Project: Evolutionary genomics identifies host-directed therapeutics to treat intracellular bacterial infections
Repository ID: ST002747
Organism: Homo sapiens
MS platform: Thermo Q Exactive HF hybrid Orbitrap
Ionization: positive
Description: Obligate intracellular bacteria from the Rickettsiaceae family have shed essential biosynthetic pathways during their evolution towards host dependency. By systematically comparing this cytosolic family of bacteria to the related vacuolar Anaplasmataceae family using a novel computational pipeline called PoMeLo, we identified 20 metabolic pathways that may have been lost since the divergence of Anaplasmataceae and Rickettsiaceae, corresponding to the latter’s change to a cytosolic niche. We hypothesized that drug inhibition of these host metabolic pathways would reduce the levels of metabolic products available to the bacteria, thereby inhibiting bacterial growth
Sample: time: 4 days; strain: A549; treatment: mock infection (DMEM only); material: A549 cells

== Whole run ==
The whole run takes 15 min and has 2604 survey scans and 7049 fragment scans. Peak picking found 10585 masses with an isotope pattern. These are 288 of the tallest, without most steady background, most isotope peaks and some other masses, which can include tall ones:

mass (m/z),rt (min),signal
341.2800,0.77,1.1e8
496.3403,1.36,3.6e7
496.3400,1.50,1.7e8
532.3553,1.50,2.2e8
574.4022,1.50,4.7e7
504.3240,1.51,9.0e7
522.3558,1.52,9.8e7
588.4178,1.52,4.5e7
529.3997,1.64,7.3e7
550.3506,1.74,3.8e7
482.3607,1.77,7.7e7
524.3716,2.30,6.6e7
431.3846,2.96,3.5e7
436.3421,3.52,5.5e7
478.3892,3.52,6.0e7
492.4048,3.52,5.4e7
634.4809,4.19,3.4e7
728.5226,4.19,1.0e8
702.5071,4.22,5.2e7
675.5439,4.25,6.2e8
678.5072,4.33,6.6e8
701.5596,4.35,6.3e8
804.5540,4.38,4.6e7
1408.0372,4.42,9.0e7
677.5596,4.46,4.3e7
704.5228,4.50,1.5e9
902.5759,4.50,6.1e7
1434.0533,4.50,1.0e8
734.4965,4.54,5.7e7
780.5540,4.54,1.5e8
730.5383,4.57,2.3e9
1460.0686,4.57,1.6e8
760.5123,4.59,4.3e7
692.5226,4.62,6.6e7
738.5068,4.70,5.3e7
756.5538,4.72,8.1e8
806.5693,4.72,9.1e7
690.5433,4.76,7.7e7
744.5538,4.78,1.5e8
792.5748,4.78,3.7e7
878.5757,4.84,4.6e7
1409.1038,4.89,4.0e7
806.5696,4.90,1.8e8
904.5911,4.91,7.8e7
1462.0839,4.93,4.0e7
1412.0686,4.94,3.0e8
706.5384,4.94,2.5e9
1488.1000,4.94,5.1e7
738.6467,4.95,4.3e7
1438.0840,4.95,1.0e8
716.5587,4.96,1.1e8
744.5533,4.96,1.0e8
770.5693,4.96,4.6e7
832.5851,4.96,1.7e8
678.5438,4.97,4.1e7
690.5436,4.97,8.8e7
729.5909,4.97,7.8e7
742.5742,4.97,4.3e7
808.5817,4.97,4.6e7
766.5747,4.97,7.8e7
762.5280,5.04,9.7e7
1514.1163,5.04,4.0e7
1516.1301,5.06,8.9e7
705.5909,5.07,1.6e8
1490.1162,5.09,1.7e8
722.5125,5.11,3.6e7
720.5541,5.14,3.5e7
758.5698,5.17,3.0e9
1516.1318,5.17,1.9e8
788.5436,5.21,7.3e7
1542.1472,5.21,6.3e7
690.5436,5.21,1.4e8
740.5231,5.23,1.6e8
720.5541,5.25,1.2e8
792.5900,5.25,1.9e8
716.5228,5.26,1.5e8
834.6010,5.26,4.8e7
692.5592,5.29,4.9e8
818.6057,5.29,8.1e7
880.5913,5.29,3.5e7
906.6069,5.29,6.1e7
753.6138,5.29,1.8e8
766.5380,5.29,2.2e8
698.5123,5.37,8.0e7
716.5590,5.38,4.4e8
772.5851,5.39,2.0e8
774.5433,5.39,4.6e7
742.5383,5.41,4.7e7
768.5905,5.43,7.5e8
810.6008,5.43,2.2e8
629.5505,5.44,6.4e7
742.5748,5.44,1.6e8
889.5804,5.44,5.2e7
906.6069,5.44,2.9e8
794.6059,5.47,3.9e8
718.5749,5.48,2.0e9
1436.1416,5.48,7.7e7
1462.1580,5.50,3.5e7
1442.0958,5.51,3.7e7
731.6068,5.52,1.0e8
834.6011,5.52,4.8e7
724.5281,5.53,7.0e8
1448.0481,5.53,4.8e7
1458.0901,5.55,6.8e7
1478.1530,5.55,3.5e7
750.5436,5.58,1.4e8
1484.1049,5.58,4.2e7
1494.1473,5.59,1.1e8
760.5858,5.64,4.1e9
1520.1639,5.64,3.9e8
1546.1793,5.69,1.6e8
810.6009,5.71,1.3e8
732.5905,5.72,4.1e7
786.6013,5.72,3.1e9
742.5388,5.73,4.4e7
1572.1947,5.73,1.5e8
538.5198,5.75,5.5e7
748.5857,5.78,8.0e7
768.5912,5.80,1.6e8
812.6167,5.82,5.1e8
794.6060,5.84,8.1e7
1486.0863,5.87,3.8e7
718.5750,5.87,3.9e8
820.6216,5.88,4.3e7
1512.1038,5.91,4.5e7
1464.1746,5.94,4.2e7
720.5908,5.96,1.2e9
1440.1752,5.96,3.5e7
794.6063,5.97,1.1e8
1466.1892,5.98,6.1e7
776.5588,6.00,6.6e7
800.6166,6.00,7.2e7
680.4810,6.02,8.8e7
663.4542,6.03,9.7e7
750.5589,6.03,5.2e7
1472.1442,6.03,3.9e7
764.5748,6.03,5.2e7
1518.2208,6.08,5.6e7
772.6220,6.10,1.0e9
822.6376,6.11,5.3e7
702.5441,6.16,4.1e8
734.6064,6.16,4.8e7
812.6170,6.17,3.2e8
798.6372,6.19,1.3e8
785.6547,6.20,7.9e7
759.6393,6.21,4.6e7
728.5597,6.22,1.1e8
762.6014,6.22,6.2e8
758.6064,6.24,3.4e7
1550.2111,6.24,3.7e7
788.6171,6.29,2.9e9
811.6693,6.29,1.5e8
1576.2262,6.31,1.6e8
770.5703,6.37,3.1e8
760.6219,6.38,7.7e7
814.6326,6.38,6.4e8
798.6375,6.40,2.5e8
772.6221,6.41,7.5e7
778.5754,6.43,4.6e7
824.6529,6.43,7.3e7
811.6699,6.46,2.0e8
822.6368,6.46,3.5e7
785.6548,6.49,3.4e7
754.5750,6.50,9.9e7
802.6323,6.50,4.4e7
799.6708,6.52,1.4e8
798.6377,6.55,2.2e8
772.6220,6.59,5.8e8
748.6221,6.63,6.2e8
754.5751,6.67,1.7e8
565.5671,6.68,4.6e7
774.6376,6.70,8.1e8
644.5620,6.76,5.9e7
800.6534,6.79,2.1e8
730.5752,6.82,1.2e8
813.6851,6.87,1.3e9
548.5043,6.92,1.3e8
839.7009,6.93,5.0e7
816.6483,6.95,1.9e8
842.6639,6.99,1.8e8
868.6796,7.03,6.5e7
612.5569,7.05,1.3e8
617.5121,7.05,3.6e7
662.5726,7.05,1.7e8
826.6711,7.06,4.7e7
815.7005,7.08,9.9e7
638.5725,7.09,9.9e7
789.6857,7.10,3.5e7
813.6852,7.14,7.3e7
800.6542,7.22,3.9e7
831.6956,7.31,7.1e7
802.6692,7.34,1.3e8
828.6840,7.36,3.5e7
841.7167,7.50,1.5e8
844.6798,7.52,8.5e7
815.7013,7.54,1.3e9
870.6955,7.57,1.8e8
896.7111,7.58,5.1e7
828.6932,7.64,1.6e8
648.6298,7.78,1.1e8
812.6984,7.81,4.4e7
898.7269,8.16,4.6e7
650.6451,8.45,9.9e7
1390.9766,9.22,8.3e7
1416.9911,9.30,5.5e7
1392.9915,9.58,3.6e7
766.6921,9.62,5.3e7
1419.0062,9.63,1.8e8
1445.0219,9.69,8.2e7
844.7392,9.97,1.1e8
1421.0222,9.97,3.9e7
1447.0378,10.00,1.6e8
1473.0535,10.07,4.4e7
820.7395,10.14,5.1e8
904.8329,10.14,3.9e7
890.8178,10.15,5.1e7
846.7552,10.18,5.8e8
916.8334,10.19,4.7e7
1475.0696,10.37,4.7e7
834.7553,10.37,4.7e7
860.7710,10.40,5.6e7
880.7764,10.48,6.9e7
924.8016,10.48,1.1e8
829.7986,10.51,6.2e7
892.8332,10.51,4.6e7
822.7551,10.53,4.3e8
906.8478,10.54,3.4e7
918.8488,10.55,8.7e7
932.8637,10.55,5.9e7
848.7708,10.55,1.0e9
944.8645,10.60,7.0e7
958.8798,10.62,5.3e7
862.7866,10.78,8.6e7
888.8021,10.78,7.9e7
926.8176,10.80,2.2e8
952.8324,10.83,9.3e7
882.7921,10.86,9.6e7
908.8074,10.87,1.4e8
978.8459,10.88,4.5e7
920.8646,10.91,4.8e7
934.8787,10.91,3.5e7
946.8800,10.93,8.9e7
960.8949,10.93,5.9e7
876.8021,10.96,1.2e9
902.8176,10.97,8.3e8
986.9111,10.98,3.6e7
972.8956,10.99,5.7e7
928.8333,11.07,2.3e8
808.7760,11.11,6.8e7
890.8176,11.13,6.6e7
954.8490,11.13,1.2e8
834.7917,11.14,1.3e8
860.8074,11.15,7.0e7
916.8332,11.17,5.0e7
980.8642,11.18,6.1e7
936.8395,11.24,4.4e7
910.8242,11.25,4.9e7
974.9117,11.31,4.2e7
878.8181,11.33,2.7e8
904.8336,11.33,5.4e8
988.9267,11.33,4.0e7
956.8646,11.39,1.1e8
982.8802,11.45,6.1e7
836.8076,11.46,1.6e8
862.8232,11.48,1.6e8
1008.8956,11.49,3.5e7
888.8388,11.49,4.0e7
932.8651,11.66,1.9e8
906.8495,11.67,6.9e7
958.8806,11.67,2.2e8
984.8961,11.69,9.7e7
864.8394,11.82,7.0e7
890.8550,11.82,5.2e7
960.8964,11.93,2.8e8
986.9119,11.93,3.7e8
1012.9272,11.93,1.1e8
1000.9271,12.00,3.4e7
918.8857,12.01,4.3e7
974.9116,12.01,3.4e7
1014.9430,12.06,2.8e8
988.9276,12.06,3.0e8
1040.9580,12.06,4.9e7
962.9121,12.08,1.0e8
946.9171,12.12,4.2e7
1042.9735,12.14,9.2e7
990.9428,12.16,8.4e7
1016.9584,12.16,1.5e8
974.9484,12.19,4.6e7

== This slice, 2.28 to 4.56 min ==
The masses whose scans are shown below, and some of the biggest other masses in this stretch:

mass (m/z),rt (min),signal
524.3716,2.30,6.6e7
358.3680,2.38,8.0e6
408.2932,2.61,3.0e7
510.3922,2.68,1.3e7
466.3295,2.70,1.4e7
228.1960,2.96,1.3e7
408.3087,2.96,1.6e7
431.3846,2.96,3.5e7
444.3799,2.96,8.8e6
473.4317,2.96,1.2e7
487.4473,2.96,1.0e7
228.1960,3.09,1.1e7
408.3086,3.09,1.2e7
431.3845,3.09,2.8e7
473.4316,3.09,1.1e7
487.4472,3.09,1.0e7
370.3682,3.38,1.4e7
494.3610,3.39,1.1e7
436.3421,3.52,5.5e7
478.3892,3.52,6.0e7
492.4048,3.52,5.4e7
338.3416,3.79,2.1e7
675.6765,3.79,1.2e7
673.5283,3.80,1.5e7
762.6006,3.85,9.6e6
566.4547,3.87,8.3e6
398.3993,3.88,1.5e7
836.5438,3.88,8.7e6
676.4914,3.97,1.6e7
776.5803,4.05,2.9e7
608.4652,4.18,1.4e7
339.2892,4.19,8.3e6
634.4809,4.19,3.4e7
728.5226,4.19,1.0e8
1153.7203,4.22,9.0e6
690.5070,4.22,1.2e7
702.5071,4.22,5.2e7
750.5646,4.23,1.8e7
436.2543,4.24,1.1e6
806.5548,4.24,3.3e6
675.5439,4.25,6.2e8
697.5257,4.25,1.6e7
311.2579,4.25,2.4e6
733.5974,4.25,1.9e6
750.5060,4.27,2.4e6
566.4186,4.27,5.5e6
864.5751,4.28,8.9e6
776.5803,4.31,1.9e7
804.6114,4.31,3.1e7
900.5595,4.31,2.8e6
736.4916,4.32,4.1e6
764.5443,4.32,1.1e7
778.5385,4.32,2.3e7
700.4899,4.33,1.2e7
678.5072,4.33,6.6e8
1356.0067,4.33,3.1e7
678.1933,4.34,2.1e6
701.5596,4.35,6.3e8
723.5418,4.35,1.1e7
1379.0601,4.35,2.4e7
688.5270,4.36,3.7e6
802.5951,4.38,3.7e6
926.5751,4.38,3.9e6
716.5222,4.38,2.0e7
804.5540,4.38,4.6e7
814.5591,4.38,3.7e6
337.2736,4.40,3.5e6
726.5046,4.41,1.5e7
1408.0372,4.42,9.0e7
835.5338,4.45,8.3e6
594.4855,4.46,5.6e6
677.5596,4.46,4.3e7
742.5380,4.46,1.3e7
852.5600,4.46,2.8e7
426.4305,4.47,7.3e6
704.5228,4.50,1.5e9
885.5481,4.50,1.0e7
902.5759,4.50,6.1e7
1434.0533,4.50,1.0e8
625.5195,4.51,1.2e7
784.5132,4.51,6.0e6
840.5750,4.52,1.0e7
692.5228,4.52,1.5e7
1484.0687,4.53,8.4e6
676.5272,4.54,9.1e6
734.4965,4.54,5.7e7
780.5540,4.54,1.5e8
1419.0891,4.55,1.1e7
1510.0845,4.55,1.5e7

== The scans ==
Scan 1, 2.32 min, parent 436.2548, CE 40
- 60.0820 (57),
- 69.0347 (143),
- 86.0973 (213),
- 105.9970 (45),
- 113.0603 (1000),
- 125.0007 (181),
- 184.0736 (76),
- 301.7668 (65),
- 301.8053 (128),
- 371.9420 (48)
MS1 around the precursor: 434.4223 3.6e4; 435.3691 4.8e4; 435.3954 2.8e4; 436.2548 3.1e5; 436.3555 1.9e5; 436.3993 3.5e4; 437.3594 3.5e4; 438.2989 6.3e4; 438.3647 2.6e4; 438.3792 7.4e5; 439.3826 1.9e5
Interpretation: Composition C20H38NO9+; not identified further. Confidence 0.95. Likely class: Carboxylic acids and derivatives. This scan alone may not settle the call.
Fragment ions: 69.0347: C4H5O+; 113.0603: C6H9O2+

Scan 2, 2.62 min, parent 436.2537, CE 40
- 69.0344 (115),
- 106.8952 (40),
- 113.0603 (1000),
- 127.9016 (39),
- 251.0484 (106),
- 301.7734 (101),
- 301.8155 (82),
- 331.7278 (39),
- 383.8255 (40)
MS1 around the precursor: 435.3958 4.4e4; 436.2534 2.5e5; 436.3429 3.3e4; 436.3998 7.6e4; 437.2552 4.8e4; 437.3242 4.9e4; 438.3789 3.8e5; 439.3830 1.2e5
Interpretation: C20H38NO9+; most likely C20H34O9 as [M+NH4]+. No structure assigned. This scan alone may not settle the call. Confidence 0.91.
Fragment ions: 69.0344: C4H5O+; 113.0603: C6H9O2+
Ranked candidates for C20H34O9 [M+NH4]+: C=C(C)C(=O)OCCOCCOCCOCCOCCOCCOC(=O)C(=C)C: 44%; something else: 56%

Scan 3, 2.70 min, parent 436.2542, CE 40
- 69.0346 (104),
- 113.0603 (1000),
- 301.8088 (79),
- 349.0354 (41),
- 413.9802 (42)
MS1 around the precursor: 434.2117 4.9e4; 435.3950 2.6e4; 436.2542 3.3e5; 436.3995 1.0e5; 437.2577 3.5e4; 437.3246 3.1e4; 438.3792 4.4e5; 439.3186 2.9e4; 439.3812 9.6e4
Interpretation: [M+NH4]+ of C20H34O9; best candidate, uncertain: C=C(C)C(=O)OCCOCCOCCOCCOCCOCCOC(=O)C(=C)C. Confidence 0.68. Likely class: Carboxylic acids and derivatives.
Fragment ions: 69.0346: C4H5O+; 113.0603: C6H9O2+
Ranked candidates for C20H34O9 [M+NH4]+: C=C(C)C(=O)OCCOCCOCCOCCOCCOCCOC(=O)C(=C)C: 68%; something else: 32%

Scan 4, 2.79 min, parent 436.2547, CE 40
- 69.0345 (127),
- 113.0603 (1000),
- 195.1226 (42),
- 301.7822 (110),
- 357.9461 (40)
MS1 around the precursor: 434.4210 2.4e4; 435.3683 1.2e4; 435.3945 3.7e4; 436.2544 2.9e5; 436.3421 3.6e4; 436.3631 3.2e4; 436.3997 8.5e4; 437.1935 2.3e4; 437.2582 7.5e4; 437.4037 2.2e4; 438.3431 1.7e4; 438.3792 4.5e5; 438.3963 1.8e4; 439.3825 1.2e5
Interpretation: [M+NH4]+ of C20H34O9; best candidate, uncertain: C=C(C)C(=O)OCCOCCOCCOCCOCCOCCOC(=O)C(=C)C. Confidence 0.67. Likely class: Carboxylic acids and derivatives.
Fragment ions: 69.0345: C4H5O+; 113.0603: C6H9O2+
Ranked candidates for C20H34O9 [M+NH4]+: C=C(C)C(=O)OCCOCCOCCOCCOCCOCCOC(=O)C(=C)C: 67%; something else: 33%

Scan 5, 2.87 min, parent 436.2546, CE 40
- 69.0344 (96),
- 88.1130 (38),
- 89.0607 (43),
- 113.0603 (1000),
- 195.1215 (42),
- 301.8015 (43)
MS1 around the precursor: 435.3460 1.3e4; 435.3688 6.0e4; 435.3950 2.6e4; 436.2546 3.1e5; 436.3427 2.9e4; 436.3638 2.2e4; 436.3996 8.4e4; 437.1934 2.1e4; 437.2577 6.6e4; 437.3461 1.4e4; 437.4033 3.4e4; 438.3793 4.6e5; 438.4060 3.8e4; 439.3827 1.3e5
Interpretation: [M+NH4]+ of C20H34O9; best candidate, uncertain: C=C(C)C(=O)OCCOCCOCCOCCOCCOCCOC(=O)C(=C)C. Confidence 0.68. Likely class: Carboxylic acids and derivatives.
Fragment ions: 69.0344: C4H5O+; 89.0607: C4H9O2+; 113.0603: C6H9O2+
Ranked candidates for C20H34O9 [M+NH4]+: C=C(C)C(=O)OCCOCCOCCOCCOCCOCCOC(=O)C(=C)C: 68%; something else: 32%

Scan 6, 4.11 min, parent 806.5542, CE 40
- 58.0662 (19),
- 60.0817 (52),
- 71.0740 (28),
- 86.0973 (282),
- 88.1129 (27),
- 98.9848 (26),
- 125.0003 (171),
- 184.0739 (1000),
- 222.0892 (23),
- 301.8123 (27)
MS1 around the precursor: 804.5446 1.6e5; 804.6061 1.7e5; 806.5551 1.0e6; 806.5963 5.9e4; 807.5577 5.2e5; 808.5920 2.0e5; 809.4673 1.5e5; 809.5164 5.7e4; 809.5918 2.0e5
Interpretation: Composition C42H81NO11P+; not identified further. Confidence 0.96. Likely class: Glycerophospholipids.
Fragment ions: 60.0817: C3H10N+; 86.0973: C5H12N+; 125.0003: C2H6O4P+; 184.0739: C5H15NO4P+

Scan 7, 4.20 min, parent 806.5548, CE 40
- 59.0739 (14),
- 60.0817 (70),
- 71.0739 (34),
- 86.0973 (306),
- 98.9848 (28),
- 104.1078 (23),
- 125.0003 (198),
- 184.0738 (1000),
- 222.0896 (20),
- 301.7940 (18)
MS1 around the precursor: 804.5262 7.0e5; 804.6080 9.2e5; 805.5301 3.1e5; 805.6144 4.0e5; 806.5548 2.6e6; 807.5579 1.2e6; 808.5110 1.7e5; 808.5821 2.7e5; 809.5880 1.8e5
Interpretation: Composition C42H81NO11P+; not identified further. Confidence 0.96. Likely class: Glycerophospholipids.
Fragment ions: 60.0817: C3H10N+; 86.0973: C5H12N+; 125.0003: C2H6O4P+; 184.0738: C5H15NO4P+

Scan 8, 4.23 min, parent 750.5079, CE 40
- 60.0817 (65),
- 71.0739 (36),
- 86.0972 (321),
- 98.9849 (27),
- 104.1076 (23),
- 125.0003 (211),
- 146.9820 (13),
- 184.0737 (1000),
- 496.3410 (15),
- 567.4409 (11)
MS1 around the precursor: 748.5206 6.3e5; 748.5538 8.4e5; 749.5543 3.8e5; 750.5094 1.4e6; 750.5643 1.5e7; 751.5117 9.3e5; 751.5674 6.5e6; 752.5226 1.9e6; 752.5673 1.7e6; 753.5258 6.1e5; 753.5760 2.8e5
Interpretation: Composition C42H73NO8P+; not identified further. Confidence 0.91. Likely class: Glycerophospholipids.
Fragment ions: 60.0817: C3H10N+; 86.0972: C5H12N+; 125.0003: C2H6O4P+; 184.0737: C5H15NO4P+

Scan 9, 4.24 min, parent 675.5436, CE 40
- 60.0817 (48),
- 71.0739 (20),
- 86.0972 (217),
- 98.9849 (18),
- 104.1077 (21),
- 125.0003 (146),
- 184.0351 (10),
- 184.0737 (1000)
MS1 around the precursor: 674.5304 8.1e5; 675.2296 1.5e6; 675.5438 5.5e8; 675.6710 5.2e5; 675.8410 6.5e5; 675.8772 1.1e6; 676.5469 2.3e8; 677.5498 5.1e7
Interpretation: sphingomyelin; SM 32:1;O2; C37H75N2O6P; [M+H]+. Sum composition; the individual chains are not resolved.
Fragment ions: 60.0817: C3H10N+; 86.0972: C5H12N+; 125.0003: C2H6O4P+; 184.0737: C5H15NO4P+

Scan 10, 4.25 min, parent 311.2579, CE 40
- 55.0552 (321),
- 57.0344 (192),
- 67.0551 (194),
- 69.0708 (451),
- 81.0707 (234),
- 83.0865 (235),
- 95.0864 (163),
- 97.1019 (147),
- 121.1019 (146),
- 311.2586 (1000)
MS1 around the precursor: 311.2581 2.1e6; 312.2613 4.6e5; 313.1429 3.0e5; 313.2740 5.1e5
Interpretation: Composition C19H35O3+; not identified further. Confidence 1.00. Likely class: Glycerolipids.
Fragment ions: 55.0552: C4H7+; 57.0344: C3H5O+; 67.0551: C5H7+; 69.0708: C5H9+; 81.0707: C6H9+; 83.0865: C6H11+; 95.0864: C7H11+; 97.1019: C7H13+; 121.1019: C9H13+; 311.2586: precursor

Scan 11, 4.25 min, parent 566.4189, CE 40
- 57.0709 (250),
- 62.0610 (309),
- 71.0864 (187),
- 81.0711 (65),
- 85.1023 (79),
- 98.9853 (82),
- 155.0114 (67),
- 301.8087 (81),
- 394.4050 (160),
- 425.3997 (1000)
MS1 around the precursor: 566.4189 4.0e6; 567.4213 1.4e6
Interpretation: LPE 24:0, C29H60NO7P, [M+H]+; lysophosphatidylethanolamine by its class-specific fragments. Branching and the place of the chain on the backbone are not determined.
Fragment ions: 57.0709: C4H9+; 62.0610: C2H8NO+; 71.0864: C5H11+; 81.0711: C6H9+; 85.1023: C6H13+; 98.9853: H4O4P+; 155.0114: C3H8O5P+

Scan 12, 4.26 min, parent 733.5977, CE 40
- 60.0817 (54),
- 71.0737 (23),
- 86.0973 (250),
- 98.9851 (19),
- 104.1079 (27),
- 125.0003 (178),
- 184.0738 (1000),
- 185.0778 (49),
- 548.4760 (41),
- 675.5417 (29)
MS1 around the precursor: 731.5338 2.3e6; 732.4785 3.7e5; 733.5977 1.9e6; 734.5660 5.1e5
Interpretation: Small ions: 86.0973 C5H12N+, 60.0817 C3H10N+.

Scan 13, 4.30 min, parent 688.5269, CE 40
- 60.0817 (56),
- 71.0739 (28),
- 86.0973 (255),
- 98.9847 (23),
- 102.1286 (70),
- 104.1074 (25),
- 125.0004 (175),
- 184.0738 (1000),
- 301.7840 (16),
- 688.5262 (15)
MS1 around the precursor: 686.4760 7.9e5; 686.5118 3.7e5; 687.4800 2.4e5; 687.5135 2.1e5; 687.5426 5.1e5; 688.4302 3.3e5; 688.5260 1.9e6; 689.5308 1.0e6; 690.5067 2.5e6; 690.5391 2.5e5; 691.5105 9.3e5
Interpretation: [M+H]+ of PC O-30:2, C38H74NO7P (rule-based lipid annotation). Only the total of carbons and double bonds is known.
Fragment ions: 60.0817: C3H10N+; 86.0973: C5H12N+; 102.1286: C6H16N+; 125.0004: C2H6O4P+; 184.0738: C5H15NO4P+; 688.5262: precursor

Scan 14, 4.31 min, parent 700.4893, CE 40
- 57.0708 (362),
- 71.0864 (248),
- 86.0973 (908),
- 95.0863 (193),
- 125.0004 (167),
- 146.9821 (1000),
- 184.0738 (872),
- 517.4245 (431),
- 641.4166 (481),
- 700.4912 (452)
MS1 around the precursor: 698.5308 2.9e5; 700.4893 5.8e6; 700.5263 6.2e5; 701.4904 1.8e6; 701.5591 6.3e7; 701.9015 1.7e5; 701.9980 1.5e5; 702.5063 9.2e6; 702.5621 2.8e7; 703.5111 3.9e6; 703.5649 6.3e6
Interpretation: Lipid PC 28:0 (C36H72NO8P, [M+Na]+); chains and positions are not fixed. Confidence 0.91.
Fragment ions: 57.0708: C4H9+; 71.0864: C5H11+; 86.0973: C5H12N+; 95.0863: C7H11+; 146.9821: C2H5NaO4P+; 517.4245: C31H58NaO4+; 700.4912: precursor

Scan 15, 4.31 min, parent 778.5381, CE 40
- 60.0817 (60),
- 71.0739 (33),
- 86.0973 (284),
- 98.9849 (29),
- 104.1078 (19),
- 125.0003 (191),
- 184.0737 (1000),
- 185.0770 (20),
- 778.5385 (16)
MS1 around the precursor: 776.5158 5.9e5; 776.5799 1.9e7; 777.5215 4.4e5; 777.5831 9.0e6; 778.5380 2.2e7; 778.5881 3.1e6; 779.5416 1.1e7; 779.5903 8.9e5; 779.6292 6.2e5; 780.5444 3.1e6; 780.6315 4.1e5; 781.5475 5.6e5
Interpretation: Level 3: PC 36:6 | C44H76NO8P | [M+H]+. Sum composition; the individual chains are not resolved.
Fragment ions: 60.0817: C3H10N+; 86.0973: C5H12N+; 125.0003: C2H6O4P+; 184.0737: C5H15NO4P+; 778.5385: precursor

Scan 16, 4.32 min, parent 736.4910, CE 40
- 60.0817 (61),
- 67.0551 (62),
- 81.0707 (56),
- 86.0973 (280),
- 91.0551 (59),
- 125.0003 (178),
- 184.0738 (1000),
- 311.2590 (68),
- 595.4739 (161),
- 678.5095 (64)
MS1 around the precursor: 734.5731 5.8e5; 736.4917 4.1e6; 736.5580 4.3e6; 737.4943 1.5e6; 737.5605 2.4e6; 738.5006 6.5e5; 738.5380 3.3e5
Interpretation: Composition C41H71NO8P+; not identified further. Confidence 0.91. Likely class: Glycerophospholipids.
Fragment ions: 60.0817: C3H10N+; 67.0551: C5H7+; 81.0707: C6H9+; 86.0973: C5H12N+; 91.0551: C7H7+; 125.0003: C2H6O4P+; 184.0738: C5H15NO4P+

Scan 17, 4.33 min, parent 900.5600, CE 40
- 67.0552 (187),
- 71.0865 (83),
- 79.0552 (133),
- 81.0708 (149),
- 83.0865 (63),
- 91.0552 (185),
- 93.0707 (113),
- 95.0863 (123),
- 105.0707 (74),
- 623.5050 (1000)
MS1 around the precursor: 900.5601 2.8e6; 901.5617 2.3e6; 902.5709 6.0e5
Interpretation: Level 3: PI 38:6 | C47H79O13P | [M+NH4]+.
Fragment ions: 67.0552: C5H7+; 71.0865: C5H11+; 79.0552: C6H7+; 81.0708: C6H9+; 83.0865: C6H11+; 91.0552: C7H7+; 93.0707: C7H9+; 95.0863: C7H11+; 105.0707: C8H9+; 623.5050: C34H72O7P+

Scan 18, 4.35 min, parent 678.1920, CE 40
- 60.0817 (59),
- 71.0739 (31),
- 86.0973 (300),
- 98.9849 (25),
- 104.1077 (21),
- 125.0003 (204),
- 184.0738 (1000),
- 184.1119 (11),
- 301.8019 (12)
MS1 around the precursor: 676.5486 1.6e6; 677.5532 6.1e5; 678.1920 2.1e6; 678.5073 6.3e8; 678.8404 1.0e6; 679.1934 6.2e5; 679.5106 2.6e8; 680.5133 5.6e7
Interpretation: Small ions: 86.0973 C5H12N+, 60.0817 C3H10N+. The spectrum may be mixed.

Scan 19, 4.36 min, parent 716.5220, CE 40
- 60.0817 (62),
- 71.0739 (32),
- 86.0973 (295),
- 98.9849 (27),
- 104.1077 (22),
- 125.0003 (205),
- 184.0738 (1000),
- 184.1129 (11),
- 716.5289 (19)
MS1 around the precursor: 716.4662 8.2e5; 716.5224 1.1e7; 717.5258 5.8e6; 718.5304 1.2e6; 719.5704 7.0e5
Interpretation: Level 4: C39H75NO8P+.
Fragment ions: 60.0817: C3H10N+; 86.0973: C5H12N+; 125.0003: C2H6O4P+; 184.0738: C5H15NO4P+; 716.5289: precursor

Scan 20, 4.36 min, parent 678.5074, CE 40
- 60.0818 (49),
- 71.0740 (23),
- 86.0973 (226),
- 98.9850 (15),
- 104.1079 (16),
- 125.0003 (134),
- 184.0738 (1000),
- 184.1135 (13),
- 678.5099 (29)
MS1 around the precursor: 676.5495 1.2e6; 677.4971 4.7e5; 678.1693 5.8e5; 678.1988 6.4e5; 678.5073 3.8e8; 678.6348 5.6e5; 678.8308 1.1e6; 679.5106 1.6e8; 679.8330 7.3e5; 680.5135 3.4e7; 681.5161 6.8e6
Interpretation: Elutes with scan 14, and together they fit one molecule, C36H72NO8P, as [M+Na]+ there and [M+H]+ here. PC 28:0, C36H72NO8P, [M+H]+; phosphatidylcholine by its class-specific fragments.
Fragment ions: 60.0818: C3H10N+; 86.0973: C5H12N+; 125.0003: C2H6O4P+; 184.0738: C5H15NO4P+; 678.5099: precursor

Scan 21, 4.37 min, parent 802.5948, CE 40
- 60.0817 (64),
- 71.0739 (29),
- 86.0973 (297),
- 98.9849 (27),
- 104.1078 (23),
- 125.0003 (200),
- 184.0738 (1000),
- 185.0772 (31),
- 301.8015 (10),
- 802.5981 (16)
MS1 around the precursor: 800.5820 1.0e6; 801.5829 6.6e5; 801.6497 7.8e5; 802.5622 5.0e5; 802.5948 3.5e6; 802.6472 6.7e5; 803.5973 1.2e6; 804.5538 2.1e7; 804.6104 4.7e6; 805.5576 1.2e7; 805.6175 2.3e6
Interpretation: Lipid PC 36:2;O (C44H84NO9P, [M+H]+); chains and positions are not fixed. Confidence 0.93.
Fragment ions: 60.0817: C3H10N+; 86.0973: C5H12N+; 125.0003: C2H6O4P+; 184.0738: C5H15NO4P+; 802.5981: precursor

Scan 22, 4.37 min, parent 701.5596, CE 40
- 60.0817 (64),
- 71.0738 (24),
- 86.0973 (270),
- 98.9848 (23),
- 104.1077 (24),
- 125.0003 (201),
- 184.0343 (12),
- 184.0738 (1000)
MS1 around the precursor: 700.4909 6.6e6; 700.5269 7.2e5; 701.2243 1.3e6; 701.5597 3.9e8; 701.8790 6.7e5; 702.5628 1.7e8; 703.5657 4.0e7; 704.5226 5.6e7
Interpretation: Level 3: SM 34:2;O2 | C39H77N2O6P | [M+H]+.
Fragment ions: 60.0817: C3H10N+; 86.0973: C5H12N+; 125.0003: C2H6O4P+; 184.0738: C5H15NO4P+

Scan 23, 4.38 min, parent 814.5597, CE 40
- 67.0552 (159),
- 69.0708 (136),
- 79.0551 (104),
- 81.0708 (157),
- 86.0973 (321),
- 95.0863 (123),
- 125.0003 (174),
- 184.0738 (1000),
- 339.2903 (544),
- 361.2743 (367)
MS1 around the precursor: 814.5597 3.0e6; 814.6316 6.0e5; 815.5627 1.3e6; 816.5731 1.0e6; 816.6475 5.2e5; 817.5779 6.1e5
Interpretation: Lipid PS 38:3 (C44H80NO10P, [M+H]+); chains and positions are not fixed. Confidence 0.92.
Fragment ions: 67.0552: C5H7+; 69.0708: C5H9+; 79.0551: C6H7+; 81.0708: C6H9+; 86.0973: C5H12N+; 95.0863: C7H11+; 125.0003: C2H6O4P+; 184.0738: C5H15NO4P+

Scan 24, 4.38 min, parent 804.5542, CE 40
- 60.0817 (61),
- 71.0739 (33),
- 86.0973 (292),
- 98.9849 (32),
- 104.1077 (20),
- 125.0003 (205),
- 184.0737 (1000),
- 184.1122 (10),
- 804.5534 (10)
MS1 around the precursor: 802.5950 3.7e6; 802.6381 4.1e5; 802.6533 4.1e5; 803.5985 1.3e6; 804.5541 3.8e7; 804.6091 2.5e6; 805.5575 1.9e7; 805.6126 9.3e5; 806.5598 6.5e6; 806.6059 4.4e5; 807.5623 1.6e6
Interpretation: Fragments are those of a phosphatidylcholine. Mass fits PC 38:7, C46H78NO8P, as [M+H]+.
Fragment ions: 60.0817: C3H10N+; 86.0973: C5H12N+; 125.0003: C2H6O4P+; 184.0737: C5H15NO4P+; 804.5534: precursor

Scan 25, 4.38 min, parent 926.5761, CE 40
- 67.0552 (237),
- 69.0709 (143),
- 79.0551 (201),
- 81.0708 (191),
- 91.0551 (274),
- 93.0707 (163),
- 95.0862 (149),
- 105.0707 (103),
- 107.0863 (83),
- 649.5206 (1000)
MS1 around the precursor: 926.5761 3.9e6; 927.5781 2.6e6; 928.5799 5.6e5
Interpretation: Composition C49H85NO13P+; not identified further. Confidence 0.98. Likely class: Glycerophospholipids.
Fragment ions: 67.0552: C5H7+; 69.0709: C5H9+; 79.0551: C6H7+; 81.0708: C6H9+; 91.0551: C7H7+; 93.0707: C7H9+; 95.0862: C7H11+; 105.0707: C8H9+; 107.0863: C8H11+; 649.5206: C36H74O7P+

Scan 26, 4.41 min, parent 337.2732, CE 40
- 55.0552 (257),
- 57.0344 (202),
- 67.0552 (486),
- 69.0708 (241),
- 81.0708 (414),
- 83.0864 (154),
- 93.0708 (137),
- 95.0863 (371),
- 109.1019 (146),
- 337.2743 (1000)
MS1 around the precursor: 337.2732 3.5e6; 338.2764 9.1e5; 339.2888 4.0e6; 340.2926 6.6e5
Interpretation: Composition C21H37O3+; not identified further. May be an in-source fragment. Confidence 1.00.
Fragment ions: 55.0552: C4H7+; 57.0344: C3H5O+; 67.0552: C5H7+; 69.0708: C5H9+; 81.0708: C6H9+; 83.0864: C6H11+; 93.0708: C7H9+; 95.0863: C7H11+; 109.1019: C8H13+; 337.2743: precursor

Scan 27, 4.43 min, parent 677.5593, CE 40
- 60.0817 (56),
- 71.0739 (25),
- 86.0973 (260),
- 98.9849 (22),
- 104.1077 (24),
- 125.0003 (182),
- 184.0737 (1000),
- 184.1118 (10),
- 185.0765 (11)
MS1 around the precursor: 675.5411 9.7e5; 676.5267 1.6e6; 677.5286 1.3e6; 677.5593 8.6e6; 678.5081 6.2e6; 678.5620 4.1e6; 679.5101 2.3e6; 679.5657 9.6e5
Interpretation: Level 3: SM 32:0;O2 | C37H77N2O6P | [M+H]+.
Fragment ions: 60.0817: C3H10N+; 86.0973: C5H12N+; 125.0003: C2H6O4P+; 184.0737: C5H15NO4P+

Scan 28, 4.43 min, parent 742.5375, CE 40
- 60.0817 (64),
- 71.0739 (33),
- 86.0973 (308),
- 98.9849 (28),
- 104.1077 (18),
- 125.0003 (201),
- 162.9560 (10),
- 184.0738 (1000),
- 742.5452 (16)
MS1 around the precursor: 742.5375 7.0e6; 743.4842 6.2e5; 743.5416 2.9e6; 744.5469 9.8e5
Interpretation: Composition C41H77NO8P+; not identified further. Confidence 1.00. Likely class: Glycerophospholipids.
Fragment ions: 60.0817: C3H10N+; 86.0973: C5H12N+; 125.0003: C2H6O4P+; 184.0738: C5H15NO4P+; 742.5452: precursor

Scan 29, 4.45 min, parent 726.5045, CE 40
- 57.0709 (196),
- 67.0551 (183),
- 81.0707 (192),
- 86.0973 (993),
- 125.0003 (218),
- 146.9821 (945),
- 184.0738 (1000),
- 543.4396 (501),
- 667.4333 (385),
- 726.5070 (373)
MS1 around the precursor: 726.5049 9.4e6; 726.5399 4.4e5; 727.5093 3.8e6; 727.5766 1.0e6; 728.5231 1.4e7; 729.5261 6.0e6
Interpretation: Composition C38H74NNaO8P+; not identified further. Confidence 0.93. Likely class: Glycerophospholipids.
Fragment ions: 57.0709: C4H9+; 67.0551: C5H7+; 81.0707: C6H9+; 86.0973: C5H12N+; 146.9821: C2H5NaO4P+; 667.4333: C35H65NaO8P+; 726.5070: precursor

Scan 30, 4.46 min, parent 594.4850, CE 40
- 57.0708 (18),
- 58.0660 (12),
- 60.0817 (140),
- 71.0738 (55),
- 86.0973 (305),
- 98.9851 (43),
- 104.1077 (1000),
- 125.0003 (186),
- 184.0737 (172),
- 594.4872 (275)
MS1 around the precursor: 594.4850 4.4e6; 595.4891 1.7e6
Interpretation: Likely the lipid LPC O-24:0 (C32H68NO6P, [M+H]+). Confidence 0.78.
Fragment ions: 60.0817: C3H10N+; 86.0973: C5H12N+; 98.9851: H4O4P+; 104.1077: C5H14NO+; 125.0003: C2H6O4P+; 184.0737: C5H15NO4P+; 594.4872: precursor

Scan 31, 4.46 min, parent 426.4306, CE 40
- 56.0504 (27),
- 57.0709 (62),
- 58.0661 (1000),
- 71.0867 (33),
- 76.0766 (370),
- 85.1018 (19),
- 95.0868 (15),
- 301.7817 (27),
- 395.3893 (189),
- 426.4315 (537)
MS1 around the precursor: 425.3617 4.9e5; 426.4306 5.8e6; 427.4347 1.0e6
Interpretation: C27H56NO2+; most likely C27H55NO2 as [M+H]+. No structure assigned. Confidence 0.99. Likely class: Fatty Acyls.
Fragment ions: 57.0709: C4H9+; 58.0661: C3H8N+; 76.0766: C3H10NO+; 426.4315: precursor

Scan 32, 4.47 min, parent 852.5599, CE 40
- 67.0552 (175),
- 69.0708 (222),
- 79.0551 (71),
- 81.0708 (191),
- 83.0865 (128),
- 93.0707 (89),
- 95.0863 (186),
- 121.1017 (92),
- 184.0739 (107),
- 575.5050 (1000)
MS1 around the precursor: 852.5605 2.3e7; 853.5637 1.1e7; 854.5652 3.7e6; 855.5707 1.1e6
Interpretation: [M+NH4]+ of PI 34:2, C43H79O13P (rule-based lipid annotation).
Fragment ions: 67.0552: C5H7+; 69.0708: C5H9+; 79.0551: C6H7+; 81.0708: C6H9+; 83.0865: C6H11+; 93.0707: C7H9+; 95.0863: C7H11+; 121.1017: C9H13+

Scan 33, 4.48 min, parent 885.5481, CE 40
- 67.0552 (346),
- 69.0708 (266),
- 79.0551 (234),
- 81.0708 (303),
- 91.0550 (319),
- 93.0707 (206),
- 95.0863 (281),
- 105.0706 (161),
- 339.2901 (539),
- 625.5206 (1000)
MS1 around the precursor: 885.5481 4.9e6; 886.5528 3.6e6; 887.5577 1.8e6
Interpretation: C47H82O13P+; most likely C47H81O13P as [M+H]+. No structure assigned. Confidence 0.99. Likely class: Glycerophospholipids.
Fragment ions: 67.0552: C5H7+; 69.0708: C5H9+; 79.0551: C6H7+; 81.0708: C6H9+; 91.0550: C7H7+; 93.0707: C7H9+; 95.0863: C7H11+; 105.0706: C8H9+; 625.5206: C34H74O7P+

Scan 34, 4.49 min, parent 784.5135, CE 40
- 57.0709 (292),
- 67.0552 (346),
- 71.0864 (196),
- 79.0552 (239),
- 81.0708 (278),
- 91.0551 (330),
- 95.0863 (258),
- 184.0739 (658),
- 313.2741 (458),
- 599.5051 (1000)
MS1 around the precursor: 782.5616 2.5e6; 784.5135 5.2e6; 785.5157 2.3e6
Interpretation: Lipid: PS 36:4 (C42H74NO10P, [M+H]+).
Fragment ions: 57.0709: C4H9+; 67.0552: C5H7+; 71.0864: C5H11+; 79.0552: C6H7+; 81.0708: C6H9+; 91.0551: C7H7+; 95.0863: C7H11+

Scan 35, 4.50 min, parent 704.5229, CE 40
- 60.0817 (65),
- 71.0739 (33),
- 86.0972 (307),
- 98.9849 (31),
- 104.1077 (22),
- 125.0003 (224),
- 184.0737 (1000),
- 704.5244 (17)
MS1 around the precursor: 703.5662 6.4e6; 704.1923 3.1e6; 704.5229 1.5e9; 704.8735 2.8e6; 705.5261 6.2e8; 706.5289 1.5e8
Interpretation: phosphatidylcholine; PC 30:1; C38H74NO8P; [M+H]+.
Fragment ions: 60.0817: C3H10N+; 86.0972: C5H12N+; 125.0003: C2H6O4P+; 184.0737: C5H15NO4P+; 704.5244: precursor

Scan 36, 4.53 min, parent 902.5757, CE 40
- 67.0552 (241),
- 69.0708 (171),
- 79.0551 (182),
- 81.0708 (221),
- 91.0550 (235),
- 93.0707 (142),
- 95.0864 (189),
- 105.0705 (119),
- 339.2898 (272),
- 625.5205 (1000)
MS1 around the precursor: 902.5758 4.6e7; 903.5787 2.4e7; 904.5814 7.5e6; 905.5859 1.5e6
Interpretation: Elutes with scan 33, and the two masses fit one molecule, C47H81O13P, as [M+H]+ there and [M+NH4]+ here. PI 38:5, C47H81O13P, [M+NH4]+; phosphatidylinositol by its class-specific fragments.
Fragment ions: 67.0552: C5H7+; 69.0708: C5H9+; 79.0551: C6H7+; 81.0708: C6H9+; 91.0550: C7H7+; 93.0707: C7H9+; 95.0864: C7H11+; 105.0705: C8H9+; 625.5205: C34H74O7P+

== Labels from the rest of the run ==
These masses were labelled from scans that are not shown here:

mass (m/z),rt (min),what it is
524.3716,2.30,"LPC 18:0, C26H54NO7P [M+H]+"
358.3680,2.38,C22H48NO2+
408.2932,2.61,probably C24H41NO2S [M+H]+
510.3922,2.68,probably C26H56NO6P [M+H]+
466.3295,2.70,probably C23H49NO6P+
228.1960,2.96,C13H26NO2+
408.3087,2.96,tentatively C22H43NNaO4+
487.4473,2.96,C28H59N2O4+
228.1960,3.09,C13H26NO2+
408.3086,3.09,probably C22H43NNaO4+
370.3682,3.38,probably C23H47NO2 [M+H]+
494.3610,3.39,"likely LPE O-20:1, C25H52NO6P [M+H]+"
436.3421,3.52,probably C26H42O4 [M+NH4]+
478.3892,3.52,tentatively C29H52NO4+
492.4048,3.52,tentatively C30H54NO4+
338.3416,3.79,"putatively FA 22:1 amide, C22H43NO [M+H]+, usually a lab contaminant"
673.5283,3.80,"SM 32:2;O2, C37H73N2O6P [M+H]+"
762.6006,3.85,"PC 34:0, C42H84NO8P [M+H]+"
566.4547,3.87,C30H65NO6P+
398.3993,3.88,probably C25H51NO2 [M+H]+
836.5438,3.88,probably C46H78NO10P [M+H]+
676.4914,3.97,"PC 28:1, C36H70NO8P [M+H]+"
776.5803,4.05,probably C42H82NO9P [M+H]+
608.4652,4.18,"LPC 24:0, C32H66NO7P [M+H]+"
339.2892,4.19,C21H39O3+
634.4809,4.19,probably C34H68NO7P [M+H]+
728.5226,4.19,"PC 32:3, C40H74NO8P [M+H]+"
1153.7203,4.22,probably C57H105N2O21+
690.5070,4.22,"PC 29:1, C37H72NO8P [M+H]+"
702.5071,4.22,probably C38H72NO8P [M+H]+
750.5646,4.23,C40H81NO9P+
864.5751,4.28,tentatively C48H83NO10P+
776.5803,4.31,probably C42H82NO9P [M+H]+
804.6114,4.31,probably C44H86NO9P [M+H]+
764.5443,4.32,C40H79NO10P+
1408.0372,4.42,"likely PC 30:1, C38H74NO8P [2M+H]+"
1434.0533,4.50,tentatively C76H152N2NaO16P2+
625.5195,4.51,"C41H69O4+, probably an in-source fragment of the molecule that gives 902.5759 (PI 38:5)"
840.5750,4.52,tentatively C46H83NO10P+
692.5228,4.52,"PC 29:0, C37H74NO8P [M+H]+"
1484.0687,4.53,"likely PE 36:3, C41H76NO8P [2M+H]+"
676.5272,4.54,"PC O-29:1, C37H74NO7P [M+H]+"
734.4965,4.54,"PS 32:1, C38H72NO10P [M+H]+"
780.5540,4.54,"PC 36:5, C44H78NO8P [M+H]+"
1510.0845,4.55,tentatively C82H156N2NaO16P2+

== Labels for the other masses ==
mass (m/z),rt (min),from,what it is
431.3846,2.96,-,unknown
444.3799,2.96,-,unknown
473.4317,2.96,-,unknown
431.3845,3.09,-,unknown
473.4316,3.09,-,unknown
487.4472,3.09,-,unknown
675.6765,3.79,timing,"probably [2M+H]+ of the molecule that gives 338.3416 (putatively FA 22:1 amide), usually a lab contaminant"
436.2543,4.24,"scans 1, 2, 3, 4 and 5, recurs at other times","tentatively C=C(C)C(=O)OCCOCCOCCOCCOCCOCCOC(=O)C(=C)C, C20H34O9 [M+NH4]+, usually a lab contaminant (perhaps background, or a peak's tail)"
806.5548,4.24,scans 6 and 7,C42H81NO11P+
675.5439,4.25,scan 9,"SM 32:1;O2, C37H75N2O6P [M+H]+"
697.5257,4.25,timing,probably [M+Na]+ of the molecule that gives 675.5439 (SM 32:1;O2)
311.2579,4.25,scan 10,C19H35O3+
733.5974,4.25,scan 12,unknown
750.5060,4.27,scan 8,C42H73NO8P+
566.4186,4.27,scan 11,"LPE 24:0, C29H60NO7P [M+H]+"
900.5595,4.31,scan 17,"PI 38:6, C47H79O13P [M+NH4]+"
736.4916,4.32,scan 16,C41H71NO8P+
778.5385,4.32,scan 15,"PC 36:6, C44H76NO8P [M+H]+"
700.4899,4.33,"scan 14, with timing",probably [M+Na]+ of the molecule that gives 678.5072 (PC 28:0)
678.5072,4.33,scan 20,"PC 28:0, C36H72NO8P [M+H]+"
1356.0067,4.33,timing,probably [2M+H]+ of the molecule that gives 678.5072 (PC 28:0)
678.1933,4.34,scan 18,unknown
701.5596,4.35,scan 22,"SM 34:2;O2, C39H77N2O6P [M+H]+"
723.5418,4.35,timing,probably [M+Na]+ of the molecule that gives 701.5596 (SM 34:2;O2)
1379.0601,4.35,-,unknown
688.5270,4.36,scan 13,"PC O-30:2, C38H74NO7P [M+H]+"
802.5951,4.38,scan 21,"PC 36:2;O, C44H84NO9P [M+H]+"
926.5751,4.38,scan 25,C49H85NO13P+
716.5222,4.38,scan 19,C39H75NO8P+
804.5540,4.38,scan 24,"PC 38:7, C46H78NO8P [M+H]+"
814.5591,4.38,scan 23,"PS 38:3, C44H80NO10P [M+H]+"
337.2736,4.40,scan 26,C21H37O3+
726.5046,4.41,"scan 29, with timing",probably [M+Na]+ of the molecule that gives 1408.0372 (likely PC 30:1)
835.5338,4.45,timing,probably [M+H]+ of the molecule that gives 852.5600 (PI 34:2)
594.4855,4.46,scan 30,"likely LPC O-24:0, C32H68NO6P [M+H]+"
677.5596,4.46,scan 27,"SM 32:0;O2, C37H77N2O6P [M+H]+"
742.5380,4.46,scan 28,C41H77NO8P+
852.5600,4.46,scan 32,"PI 34:2, C43H79O13P [M+NH4]+"
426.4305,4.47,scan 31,probably C27H55NO2 [M+H]+
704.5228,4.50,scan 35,"PC 30:1, C38H74NO8P [M+H]+"
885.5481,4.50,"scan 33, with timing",probably [M+H]+ of the molecule that gives 902.5759 (PI 38:5)
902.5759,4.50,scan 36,"PI 38:5, C47H81O13P [M+NH4]+"
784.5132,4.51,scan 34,"PS 36:4, C42H74NO10P [M+H]+"
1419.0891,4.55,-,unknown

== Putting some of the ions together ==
- At 3.79 min, 2 masses probably come from one molecule, putatively FA 22:1 amide (C22H43NO), usually a lab contaminant: 338.3416 [M+H]+ and 675.6765 [2M+H]+.
- At 4.25 min, 2 masses probably come from one molecule, SM 32:1;O2 (C37H75N2O6P): 675.5439 [M+H]+ and 697.5257 [M+Na]+.
- At 4.33 min, 3 masses probably come from one molecule, PC 28:0 (C36H72NO8P): 678.5072 [M+H]+, 700.4899 [M+Na]+ and 1356.0067 [2M+H]+.
- At 4.35 min, 2 masses probably come from one molecule, SM 34:2;O2 (C39H77N2O6P): 701.5596 [M+H]+ and 723.5418 [M+Na]+.
- At 4.42 min, 2 masses probably come from one molecule, likely PC 30:1 (C38H74NO8P): 1408.0372 [2M+H]+ and 726.5046 [M+Na]+.
- At 4.46 min, 2 masses probably come from one molecule, PI 34:2 (C43H79O13P): 852.5600 [M+NH4]+ and 835.5338 [M+H]+.
- At 4.50 min, 3 masses probably come from one molecule, PI 38:5 (C47H81O13P): 902.5759 [M+NH4]+, 885.5481 [M+H]+ and 625.5195 fragment.